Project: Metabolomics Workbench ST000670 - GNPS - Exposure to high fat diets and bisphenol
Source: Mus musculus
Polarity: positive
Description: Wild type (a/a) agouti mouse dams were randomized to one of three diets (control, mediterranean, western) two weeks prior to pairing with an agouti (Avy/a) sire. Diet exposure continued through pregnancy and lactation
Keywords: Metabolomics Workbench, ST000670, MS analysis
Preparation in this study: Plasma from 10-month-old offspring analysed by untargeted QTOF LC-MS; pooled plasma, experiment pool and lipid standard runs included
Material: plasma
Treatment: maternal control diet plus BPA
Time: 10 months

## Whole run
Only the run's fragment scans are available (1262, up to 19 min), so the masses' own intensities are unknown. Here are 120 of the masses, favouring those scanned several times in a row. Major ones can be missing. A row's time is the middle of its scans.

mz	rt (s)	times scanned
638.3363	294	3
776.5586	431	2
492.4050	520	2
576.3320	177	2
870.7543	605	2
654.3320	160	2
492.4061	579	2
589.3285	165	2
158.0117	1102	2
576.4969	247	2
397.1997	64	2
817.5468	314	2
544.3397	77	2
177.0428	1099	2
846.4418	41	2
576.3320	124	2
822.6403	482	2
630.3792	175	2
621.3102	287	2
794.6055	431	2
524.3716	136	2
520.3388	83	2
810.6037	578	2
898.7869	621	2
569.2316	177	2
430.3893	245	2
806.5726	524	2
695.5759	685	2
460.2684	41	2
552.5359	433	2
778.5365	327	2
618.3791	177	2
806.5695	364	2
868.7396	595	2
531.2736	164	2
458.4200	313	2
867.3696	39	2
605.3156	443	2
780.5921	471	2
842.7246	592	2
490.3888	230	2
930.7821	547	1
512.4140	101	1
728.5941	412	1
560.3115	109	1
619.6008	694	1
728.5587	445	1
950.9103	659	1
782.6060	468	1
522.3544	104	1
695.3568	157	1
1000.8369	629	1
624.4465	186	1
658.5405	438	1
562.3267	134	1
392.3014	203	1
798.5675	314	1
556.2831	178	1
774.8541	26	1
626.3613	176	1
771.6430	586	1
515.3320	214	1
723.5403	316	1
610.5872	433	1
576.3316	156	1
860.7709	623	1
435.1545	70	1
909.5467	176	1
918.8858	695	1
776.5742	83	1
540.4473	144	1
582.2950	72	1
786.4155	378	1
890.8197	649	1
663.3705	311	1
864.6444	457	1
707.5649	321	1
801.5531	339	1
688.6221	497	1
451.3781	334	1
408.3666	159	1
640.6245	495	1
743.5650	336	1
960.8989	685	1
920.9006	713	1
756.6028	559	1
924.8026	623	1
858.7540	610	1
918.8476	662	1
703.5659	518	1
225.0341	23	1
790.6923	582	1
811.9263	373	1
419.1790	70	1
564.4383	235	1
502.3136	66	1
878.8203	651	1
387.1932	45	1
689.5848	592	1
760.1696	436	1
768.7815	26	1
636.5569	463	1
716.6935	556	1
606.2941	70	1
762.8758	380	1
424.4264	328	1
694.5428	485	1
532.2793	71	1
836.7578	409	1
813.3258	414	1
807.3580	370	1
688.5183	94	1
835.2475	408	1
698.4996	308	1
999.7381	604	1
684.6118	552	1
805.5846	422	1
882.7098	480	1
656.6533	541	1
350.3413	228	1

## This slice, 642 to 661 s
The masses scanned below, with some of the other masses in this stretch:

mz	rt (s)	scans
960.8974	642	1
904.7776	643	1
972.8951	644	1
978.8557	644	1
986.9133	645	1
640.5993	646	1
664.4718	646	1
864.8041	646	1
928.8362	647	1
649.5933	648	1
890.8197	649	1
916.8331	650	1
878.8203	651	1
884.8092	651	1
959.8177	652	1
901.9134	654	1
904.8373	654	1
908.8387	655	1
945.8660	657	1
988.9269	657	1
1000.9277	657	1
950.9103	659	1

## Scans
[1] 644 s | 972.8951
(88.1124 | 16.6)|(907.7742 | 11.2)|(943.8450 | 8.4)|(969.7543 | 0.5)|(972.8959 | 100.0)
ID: Tentative composition C62H118NO6+. This scan alone may not settle the call.

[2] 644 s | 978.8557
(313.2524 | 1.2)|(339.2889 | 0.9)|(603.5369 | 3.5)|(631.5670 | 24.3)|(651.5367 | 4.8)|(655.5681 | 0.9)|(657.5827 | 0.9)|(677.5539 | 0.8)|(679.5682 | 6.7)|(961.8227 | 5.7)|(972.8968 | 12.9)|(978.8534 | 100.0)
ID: Assigned product ions: 679.5682 C45H75O4+, 631.5670 C41H75O4+. Tentative composition C63H112NO6+.

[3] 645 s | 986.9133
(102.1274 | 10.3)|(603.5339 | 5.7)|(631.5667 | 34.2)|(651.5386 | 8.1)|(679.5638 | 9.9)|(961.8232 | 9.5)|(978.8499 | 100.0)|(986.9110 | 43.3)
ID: Composition C63H120NO6+; not identified further. This scan alone may not settle the call. Some main peaks are unassigned, so the spectrum may be mixed.

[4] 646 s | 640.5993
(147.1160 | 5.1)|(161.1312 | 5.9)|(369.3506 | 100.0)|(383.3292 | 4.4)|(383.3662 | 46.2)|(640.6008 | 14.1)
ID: Tentative composition C43H78NO2+. This scan alone may not settle the call.

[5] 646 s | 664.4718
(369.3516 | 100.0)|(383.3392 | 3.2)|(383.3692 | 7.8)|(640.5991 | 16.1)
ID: Assigned ions: 383.3692 C28H47+, 369.3516 C27H45+. Tentatively CC(C)CCCC(C)C1CCC2C3CC=C4CC(OC(=O)CCCCCCCCCCCBr)CCC4(C)C3CCC12C or a related isomer (C39H67BrO2, [M+NH4]+).

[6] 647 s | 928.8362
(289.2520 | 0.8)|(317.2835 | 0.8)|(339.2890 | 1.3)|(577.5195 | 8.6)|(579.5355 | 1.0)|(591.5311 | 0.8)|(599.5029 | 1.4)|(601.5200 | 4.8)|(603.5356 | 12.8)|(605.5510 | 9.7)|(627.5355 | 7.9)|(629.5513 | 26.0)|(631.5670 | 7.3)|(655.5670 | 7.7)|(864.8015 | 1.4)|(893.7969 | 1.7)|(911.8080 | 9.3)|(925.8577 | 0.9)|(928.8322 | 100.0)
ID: [M+NH4]+ of TG 56:4, C59H106O6 (rule-based lipid annotation).

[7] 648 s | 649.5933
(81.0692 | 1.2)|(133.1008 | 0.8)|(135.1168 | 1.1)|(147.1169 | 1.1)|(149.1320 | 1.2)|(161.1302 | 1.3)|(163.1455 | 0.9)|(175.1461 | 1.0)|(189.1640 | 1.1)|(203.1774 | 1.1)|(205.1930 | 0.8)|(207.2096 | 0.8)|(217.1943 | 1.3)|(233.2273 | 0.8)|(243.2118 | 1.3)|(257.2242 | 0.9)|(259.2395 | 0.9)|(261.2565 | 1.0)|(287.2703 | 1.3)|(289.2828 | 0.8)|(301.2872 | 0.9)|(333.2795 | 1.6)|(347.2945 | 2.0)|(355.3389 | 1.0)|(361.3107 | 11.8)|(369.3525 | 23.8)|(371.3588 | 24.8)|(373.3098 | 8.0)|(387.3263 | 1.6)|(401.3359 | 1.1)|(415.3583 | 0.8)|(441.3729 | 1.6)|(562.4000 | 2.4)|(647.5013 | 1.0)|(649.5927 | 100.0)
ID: Assigned ions: 373.3098 C25H41O2+, 369.3525 C27H45+, 361.3107 C24H41O2+. Composition C45H77O2+; not identified further. Likely class: Steroids and steroid derivatives.

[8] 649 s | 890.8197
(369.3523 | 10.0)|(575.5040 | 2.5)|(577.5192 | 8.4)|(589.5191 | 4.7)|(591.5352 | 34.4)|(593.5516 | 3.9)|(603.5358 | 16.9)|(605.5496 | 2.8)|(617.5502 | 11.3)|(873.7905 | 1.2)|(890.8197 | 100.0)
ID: Assigned product ions: 617.5502 C40H73O4+, 603.5358 C39H71O4+, 591.5352 C38H71O4+. triacylglycerol; TG 53:2; C56H104O6; [M+NH4]+. Only the total of carbons and double bonds is known.

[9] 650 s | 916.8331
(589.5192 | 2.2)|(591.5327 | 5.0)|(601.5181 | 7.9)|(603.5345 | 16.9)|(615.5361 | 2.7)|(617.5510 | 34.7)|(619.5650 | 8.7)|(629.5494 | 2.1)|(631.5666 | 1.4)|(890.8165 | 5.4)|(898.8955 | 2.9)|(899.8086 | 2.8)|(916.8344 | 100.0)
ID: Peaks explained: 890.8165 C56H108NO6+, 619.5650 C40H75O4+, 617.5510 C40H73O4+, 603.5345 C39H71O4+, 601.5181 C39H69O4+, 591.5327 C38H71O4+. Lipid: TG 55:3 (C58H106O6, [M+NH4]+). Sum composition; the individual chains are not resolved.

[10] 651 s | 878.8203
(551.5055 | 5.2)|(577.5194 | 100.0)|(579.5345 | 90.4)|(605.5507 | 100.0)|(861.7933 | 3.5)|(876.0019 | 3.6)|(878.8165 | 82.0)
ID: Fragments: 605.5507 C39H73O4+, 579.5345 C37H71O4+, 577.5194 C37H69O4+. triacylglycerol; TG 52:1; C55H104O6; [M+NH4]+.

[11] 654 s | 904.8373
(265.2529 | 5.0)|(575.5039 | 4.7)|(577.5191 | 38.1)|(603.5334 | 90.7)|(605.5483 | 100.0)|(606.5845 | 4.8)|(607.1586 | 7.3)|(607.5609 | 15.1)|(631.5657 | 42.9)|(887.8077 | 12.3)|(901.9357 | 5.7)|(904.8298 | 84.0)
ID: Fragment formulas: 631.5657 C41H75O4+, 605.5483 C39H73O4+, 603.5334 C39H71O4+, 577.5191 C37H69O4+. Level 3: TG 54:2 | C57H106O6 | [M+NH4]+. Only the total of carbons and double bonds is known.

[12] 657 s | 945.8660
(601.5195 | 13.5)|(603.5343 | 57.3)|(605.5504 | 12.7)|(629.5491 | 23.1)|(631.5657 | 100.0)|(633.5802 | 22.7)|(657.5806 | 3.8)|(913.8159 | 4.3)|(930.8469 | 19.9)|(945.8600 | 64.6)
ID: Tentative composition C60H114NO6+.

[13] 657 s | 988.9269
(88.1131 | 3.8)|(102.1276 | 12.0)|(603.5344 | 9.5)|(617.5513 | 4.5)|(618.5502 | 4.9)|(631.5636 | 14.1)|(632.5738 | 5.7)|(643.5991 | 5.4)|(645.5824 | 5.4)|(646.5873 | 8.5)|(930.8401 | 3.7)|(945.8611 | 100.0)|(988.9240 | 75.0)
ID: Tentative composition C63H122NO6+. This scan alone may not settle the call.

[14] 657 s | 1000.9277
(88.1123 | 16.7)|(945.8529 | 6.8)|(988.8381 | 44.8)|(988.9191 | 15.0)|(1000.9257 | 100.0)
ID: Tentative composition C64H122NO6+. This scan alone may not settle the call.

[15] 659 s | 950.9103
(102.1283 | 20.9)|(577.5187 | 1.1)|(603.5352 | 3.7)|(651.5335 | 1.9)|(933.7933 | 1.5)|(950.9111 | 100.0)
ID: Tentative composition C60H120NO6+. This scan alone may not settle the call.

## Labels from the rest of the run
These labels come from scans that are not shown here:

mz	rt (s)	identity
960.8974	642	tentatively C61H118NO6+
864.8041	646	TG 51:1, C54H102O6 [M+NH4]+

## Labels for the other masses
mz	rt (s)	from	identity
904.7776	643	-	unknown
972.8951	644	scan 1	tentatively C62H118NO6+
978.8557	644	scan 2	tentatively C63H112NO6+
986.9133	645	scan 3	probably C63H120NO6+ (the spectrum may be mixed)
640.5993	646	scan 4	tentatively C43H78NO2+
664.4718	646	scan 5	tentatively CC(C)CCCC(C)C1CCC2C3CC=C4CC(OC(=O)CCCCCCCCCCCBr)CCC4(C)C3CCC12C or an isomer, C39H67BrO2 [M+NH4]+
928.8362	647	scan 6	TG 56:4, C59H106O6 [M+NH4]+
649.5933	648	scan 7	C45H77O2+
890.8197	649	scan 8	TG 53:2, C56H104O6 [M+NH4]+
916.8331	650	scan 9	TG 55:3, C58H106O6 [M+NH4]+
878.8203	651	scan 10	TG 52:1, C55H104O6 [M+NH4]+
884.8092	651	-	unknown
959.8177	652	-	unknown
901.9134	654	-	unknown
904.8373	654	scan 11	TG 54:2, C57H106O6 [M+NH4]+
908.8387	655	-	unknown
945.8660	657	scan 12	perhaps an isotope peak of C60H114NO6+
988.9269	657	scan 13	tentatively C63H122NO6+
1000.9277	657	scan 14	tentatively C64H122NO6+
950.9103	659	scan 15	tentatively C60H120NO6+